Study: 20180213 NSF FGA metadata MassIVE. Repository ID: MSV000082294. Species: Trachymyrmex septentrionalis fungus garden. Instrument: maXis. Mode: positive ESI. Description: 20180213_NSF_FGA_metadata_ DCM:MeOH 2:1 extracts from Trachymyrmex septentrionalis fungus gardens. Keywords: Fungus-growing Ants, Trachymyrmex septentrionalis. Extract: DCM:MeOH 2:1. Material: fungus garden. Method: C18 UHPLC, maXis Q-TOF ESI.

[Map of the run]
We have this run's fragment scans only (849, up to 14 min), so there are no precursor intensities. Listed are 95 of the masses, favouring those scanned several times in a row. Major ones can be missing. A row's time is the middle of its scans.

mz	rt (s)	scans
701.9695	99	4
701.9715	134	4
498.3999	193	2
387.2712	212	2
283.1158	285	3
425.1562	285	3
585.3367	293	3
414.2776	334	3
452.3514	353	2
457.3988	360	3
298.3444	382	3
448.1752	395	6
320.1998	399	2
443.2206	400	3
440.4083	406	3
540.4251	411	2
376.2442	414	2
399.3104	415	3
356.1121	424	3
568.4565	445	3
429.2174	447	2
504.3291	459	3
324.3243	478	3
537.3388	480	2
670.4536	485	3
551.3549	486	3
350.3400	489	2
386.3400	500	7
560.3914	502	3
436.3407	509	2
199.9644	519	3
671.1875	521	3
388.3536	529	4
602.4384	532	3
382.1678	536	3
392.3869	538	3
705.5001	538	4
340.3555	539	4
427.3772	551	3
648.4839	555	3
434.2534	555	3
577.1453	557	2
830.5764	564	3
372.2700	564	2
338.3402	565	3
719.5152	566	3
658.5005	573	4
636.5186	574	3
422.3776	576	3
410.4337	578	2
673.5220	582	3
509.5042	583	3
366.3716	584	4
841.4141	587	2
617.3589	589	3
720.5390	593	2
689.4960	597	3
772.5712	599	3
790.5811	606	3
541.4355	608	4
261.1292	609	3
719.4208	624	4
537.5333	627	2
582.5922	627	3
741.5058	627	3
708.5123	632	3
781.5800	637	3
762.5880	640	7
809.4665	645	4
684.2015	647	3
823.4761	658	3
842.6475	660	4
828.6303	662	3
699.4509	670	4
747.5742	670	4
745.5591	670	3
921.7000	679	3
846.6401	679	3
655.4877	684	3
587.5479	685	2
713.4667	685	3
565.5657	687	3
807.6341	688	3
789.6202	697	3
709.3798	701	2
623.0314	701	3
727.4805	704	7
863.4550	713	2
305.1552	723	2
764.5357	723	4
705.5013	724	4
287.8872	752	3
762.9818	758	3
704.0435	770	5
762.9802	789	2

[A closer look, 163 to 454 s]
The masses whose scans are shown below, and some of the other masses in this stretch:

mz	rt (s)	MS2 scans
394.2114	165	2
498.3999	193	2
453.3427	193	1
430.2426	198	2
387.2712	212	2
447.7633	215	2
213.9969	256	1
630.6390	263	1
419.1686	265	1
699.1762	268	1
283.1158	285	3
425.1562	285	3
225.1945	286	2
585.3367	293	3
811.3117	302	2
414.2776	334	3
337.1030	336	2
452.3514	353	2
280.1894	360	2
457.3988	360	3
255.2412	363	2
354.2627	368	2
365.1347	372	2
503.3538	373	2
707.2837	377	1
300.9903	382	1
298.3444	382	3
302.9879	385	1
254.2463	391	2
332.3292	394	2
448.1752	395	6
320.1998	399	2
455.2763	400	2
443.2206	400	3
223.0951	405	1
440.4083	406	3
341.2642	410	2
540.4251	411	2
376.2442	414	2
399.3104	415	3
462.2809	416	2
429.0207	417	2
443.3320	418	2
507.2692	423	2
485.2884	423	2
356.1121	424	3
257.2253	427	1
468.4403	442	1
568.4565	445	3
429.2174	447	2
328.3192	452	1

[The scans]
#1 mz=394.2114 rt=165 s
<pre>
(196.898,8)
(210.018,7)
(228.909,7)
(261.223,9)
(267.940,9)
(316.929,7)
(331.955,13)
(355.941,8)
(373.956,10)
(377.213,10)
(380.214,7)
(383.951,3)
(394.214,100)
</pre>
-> Ion formula probably C23H28N3O3+. This ion alone may not settle the call.

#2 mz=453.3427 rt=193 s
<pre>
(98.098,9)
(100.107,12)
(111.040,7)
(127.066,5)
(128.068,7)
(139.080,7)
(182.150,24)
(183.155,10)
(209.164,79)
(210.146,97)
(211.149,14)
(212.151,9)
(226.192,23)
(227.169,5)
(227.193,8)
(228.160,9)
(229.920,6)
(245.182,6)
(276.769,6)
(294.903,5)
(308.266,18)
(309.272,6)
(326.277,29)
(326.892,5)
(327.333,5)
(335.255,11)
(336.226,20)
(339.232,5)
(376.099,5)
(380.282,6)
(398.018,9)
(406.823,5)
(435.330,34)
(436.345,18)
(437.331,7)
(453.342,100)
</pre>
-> Ion formula C24H45N4O4+; adduct and structure open. Likely class: Lactams.
Peaks: 453.342 precursor; 435.330 C24H43N4O3+ (H2O lost); 380.282 C22H38NO4+ (C2H7N3 lost); 336.226 C18H30N3O3+; 335.255 C21H35O3+; 326.277 C18H36N3O2+; 228.160 C12H22NO3+; 226.192 C12H24N3O+; 210.146 C7H20N3O4+; 209.164 C12H21N2O+

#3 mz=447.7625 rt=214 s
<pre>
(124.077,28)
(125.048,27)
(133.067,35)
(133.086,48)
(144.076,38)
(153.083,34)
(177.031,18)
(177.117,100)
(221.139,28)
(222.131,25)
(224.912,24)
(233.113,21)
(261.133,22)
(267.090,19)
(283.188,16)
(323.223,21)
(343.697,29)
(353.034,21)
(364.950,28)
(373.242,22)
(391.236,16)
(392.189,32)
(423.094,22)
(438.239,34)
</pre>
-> Fragments with one fitting formula: 144.076 C5H10N3O2+, 124.077 C7H10NO+. No confident formula. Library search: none.

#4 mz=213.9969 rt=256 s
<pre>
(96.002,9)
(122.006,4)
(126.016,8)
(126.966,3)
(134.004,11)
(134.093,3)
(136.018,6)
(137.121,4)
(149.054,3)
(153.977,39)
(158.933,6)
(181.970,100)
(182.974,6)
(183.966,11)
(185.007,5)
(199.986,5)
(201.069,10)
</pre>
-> Ion formula C8H8NO2S2+; adduct and structure open. A better scan would help confirm this. Some main peaks are unassigned, so the spectrum may be mixed.

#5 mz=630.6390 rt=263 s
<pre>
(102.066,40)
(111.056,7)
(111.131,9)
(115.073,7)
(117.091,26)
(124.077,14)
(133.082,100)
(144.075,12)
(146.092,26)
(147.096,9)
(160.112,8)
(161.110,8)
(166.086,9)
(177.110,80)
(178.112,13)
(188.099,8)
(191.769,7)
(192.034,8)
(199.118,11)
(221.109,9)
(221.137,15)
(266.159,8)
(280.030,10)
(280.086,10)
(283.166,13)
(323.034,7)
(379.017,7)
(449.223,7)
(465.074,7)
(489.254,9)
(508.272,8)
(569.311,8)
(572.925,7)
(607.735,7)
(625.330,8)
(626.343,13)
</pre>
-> Fragments with one fitting formula: 160.112 C11H14N+, 144.075 C5H10N3O2+, 111.056 C5H7N2O+. No confident formula. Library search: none.

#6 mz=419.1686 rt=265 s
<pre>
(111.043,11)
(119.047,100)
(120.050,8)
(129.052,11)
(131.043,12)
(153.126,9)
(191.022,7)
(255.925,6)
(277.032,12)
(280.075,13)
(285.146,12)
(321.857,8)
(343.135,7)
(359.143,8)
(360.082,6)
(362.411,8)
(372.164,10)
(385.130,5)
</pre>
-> Candidate ion formulas, none certain: C21H22F3N4O2+ 0.87. The first would be C21H21F3N4O2 as [M+H]+. If C21H22F3N4O2+: assigned product ions: 280.075 C17H11FNO2+, 277.032 C12H4F3N4O+, 131.043 C2H6F3N2O+, 111.043 C6H7O2+. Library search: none.

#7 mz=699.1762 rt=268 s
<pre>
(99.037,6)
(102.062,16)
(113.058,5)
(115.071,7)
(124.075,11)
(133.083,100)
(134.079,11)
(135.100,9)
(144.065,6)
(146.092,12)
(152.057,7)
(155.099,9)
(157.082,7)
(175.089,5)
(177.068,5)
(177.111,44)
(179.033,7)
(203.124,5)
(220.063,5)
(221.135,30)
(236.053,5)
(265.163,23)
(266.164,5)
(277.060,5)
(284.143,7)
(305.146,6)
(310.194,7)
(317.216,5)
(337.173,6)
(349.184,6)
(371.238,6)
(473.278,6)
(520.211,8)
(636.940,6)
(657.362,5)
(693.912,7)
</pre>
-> Fragments with one fitting formula: 144.065 C6H10NO3+, 135.100 C6H15O3+. No confident formula. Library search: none.

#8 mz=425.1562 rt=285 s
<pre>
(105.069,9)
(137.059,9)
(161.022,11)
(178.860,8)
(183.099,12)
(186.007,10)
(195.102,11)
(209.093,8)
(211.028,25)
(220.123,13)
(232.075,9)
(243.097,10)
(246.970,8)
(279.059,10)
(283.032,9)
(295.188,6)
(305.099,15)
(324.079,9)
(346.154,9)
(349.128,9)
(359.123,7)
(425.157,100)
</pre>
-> Ion formula probably C22H26NaO7+.
Peaks: 425.157 precursor; 243.097 C13H16NaO3+; 209.093 C13H14NaO+; 195.102 C11H15O3+; 183.099 C8H16NaO3+; 137.059 C8H9O2+; 105.069 C8H9+

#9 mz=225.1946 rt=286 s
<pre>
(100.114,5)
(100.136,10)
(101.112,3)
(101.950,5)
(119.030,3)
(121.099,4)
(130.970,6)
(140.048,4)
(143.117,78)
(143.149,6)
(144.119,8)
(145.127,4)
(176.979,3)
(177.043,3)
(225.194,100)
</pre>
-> [M+H]+ of C13H24N2O: Dicyclohexylurea, O=C(NC1CCCCC1)NC1CCCCC1. Likely class: Organic carbonic acids and derivatives. A better scan would help confirm this.
Possible structures for C13H24N2O [M+H]+ (probability): Dicyclohexylurea, O=C(NC1CCCCC1)NC1CCCCC1: 0.93; none of these: 0.07
Peaks: 225.194 precursor; 143.117 C7H15N2O+ (piece *NC(=O)NC1CCCCC1)

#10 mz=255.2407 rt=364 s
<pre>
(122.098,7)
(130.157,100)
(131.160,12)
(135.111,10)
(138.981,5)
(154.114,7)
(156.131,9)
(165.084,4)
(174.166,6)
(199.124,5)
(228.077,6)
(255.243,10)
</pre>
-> Ion formula C15H31N2O+; adduct and structure open. A better scan would help confirm this. Some main peaks are unassigned, so the spectrum may be mixed.

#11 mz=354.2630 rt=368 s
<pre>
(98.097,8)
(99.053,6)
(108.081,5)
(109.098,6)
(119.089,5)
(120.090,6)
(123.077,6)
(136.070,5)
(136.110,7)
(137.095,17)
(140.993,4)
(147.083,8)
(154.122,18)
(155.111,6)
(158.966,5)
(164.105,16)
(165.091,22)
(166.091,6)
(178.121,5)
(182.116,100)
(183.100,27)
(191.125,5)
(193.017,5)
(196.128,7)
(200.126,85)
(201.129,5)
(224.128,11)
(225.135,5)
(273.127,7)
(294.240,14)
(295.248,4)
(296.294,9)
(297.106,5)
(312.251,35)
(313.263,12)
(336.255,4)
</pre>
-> Ion formula C20H36NO4+; adduct and structure open.
Peaks: 336.255 C20H34NO3+ (H2O lost); 312.251 C18H34NO3+ (C2H2O lost); 294.240 C18H32NO2+ (C2H4O2 lost); 224.128 C12H18NO3+; 183.100 C10H15O3+; 182.116 C10H16NO2+; 178.121 C11H16NO+; 165.091 C10H13O2+; 154.122 C9H16NO+; 137.095 C9H13O+; 136.110 C9H14N+; 108.081 C7H10N+; 98.097 C6H12N+

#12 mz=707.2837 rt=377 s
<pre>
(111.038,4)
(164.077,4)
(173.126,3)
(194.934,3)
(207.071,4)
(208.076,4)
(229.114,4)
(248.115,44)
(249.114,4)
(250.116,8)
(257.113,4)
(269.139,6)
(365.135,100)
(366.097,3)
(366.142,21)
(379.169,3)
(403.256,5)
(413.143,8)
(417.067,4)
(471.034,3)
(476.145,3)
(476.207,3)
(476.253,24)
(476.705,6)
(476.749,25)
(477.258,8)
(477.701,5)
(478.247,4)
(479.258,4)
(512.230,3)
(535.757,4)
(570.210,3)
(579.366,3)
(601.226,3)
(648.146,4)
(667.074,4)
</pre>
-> [2M+Na]+ of C20H22O5; a weak lead is Di(propylene glycol) dibenzoate, CC(COCC(C)OC(=O)c1ccccc1)OC(=O)c1ccccc1 or something close to it. This ion alone may not settle the call.
Peaks: 269.139 C14H21O5+

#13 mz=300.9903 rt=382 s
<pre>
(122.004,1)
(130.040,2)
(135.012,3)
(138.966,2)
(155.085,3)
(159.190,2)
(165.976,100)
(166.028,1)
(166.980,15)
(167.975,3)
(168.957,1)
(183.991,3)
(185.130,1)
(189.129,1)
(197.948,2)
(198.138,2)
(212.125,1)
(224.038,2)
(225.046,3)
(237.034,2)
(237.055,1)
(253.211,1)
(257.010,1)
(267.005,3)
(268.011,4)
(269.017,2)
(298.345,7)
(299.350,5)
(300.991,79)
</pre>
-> C14H9N2S3+; most likely C14H8N2S3 as [M+H]+. No structure assigned.
Possible structures for C14H8N2S3 [M+H]+ (probability): 2-(1,3-benzothiazol-2-ylsulfanyl)-1,3-benzothiazole, c1ccc2sc(Sc3nc4ccccc4s3)nc2c1: 0.35; 1-isothiocyanato-4-(4-isothiocyanatophenyl)sulfanylbenzene, S=C=Nc1ccc(Sc2ccc(N=C=S)cc2)cc1: 0.06; none of these: 0.59
Peaks: 300.991 precursor; 165.976 C7H4NS2+

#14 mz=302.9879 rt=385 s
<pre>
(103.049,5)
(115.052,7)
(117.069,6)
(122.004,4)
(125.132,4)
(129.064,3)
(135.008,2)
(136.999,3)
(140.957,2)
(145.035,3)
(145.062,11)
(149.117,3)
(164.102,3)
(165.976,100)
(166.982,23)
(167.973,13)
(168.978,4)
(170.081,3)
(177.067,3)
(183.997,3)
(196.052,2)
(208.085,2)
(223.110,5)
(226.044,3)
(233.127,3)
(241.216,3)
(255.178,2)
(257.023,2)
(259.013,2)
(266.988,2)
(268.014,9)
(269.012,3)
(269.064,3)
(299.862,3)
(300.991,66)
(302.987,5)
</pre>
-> No confident formula. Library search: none.

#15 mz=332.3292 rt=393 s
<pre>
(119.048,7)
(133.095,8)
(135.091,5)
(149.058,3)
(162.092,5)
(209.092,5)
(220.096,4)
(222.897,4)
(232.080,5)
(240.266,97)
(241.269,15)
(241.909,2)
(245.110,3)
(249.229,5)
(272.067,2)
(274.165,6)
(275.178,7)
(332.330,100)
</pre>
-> Benzyl-dimethyl-tetradecylammonium, CCCCCCCCCCCCCC[N+](C)(C)Cc1ccccc1 or a close isomer (C23H42N, [M]+).
Possible structures for C23H42N [M]+ (probability): Benzyl-dimethyl-tetradecylammonium, CCCCCCCCCCCCCC[N+](C)(C)Cc1ccccc1: 0.43; none of these: 0.57
Peaks: 332.330 precursor; 240.266 C16H34N+ (C7H8 lost)

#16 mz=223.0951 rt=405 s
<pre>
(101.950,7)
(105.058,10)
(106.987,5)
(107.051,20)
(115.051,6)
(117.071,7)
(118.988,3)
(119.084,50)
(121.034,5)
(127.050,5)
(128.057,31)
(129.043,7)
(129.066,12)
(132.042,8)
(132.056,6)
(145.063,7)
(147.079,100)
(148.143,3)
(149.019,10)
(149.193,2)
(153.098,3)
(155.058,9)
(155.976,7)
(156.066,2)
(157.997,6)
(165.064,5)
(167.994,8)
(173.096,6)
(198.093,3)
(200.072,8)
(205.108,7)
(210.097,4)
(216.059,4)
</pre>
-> Ion formula probably C12H15O4+. Some main peaks are unassigned, so the spectrum may be mixed.

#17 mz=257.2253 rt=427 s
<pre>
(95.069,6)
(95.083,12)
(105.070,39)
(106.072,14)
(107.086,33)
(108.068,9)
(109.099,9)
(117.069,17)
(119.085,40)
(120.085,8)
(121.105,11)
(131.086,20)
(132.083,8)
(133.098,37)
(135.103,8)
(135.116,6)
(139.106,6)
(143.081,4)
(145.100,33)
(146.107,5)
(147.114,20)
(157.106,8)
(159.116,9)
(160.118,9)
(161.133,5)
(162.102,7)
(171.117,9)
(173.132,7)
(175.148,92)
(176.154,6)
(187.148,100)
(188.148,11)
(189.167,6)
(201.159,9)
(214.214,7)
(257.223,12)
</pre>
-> Ion formula C19H29+; adduct and structure open.
Peaks: 187.148 C14H19+ (C5H10 lost); 175.148 C13H19+ (C6H10 lost); 173.132 C13H17+ (C6H12 lost); 171.117 C13H15+ (C6H14 lost); 161.133 C12H17+ (C7H12 lost); 159.116 C12H15+ (C7H14 lost); 145.100 C11H13+; 135.116 C10H15+; 131.086 C10H11+; 119.085 C9H11+; 117.069 C9H9+; 107.086 C8H11+; 105.070 C8H9+

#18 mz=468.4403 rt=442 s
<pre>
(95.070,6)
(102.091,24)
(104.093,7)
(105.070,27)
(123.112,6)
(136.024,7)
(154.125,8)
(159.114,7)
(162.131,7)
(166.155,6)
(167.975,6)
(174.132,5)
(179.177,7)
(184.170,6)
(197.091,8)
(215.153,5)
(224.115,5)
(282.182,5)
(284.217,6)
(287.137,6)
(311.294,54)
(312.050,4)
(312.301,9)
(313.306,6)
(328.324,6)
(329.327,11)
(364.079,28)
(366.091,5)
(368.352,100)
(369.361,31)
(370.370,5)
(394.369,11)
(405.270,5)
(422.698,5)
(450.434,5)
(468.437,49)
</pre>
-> Ion formula C29H58NO3+; adduct and structure open.
Peaks: 468.437 precursor; 394.369 C25H48NO2+ (C4H10O lost); 368.352 C23H46NO2+; 311.294 C20H39O2+; 184.170 C11H22NO+; 105.070 C8H9+; 102.091 C5H12NO+

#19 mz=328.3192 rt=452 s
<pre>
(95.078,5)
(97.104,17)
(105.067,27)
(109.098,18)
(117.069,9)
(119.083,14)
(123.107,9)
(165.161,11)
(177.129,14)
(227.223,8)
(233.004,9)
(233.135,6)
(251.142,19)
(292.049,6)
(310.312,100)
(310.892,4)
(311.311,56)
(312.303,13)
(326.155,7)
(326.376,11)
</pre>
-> C20H42NO2+; most likely C20H41NO2 as [M+H]+. No structure assigned. Some main peaks are unassigned, so the spectrum may be mixed.

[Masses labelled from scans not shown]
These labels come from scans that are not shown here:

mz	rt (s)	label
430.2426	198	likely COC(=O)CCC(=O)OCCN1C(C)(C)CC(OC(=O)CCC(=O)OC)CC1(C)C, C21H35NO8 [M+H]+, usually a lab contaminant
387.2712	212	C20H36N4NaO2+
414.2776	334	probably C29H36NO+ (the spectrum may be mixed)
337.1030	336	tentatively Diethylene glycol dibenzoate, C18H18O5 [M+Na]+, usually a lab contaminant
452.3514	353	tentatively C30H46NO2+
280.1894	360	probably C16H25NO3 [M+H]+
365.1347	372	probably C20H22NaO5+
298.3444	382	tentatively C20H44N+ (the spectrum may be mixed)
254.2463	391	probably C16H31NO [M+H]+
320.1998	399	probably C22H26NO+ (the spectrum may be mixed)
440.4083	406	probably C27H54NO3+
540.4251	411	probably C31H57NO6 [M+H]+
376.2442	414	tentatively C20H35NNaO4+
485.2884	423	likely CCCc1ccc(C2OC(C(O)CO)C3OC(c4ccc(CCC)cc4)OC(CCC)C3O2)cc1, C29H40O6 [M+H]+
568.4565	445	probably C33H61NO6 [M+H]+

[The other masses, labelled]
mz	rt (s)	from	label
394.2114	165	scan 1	tentatively C23H28N3O3+
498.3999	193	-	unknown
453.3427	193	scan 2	C24H45N4O4+
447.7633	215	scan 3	unknown
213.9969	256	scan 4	probably C8H8NO2S2+ (the spectrum may be mixed)
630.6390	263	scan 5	unknown
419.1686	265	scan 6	unknown
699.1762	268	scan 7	unknown
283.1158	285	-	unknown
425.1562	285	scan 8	tentatively C22H26NaO7+
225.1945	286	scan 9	likely Dicyclohexylurea, C13H24N2O [M+H]+, usually a lab contaminant
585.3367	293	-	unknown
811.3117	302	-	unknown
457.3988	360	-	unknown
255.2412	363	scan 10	probably C15H31N2O+ (the spectrum may be mixed)
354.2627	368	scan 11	C20H36NO4+
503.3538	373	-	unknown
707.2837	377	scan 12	tentatively Di(propylene glycol) dibenzoate or an isomer, C20H22O5 [2M+Na]+, usually a lab contaminant
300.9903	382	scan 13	probably C14H8N2S3 [M+H]+
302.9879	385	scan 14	unknown
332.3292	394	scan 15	Benzyl-dimethyl-tetradecylammonium or an isomer, C23H42N [M]+, usually a lab contaminant
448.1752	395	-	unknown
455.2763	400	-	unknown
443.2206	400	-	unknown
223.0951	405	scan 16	tentatively C12H15O4+ (the spectrum may be mixed)
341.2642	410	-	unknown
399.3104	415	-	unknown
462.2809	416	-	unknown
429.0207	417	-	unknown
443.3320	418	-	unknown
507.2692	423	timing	probably [M+Na]+ of the molecule that gives 485.2884 (C29H40O6)
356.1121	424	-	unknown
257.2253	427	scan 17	C19H29+
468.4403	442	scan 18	C29H58NO3+
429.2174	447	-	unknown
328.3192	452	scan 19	probably C20H41NO2 [M+H]+ (the spectrum may be mixed)

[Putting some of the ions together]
- At 423 s, 2 masses probably come from one molecule, likely CCCc1ccc(C2OC(C(O)CO)C3OC(c4ccc(CCC)cc4)OC(CCC)C3O2)cc1 (C29H40O6): 485.2884 [M+H]+ and 507.2692 [M+Na]+.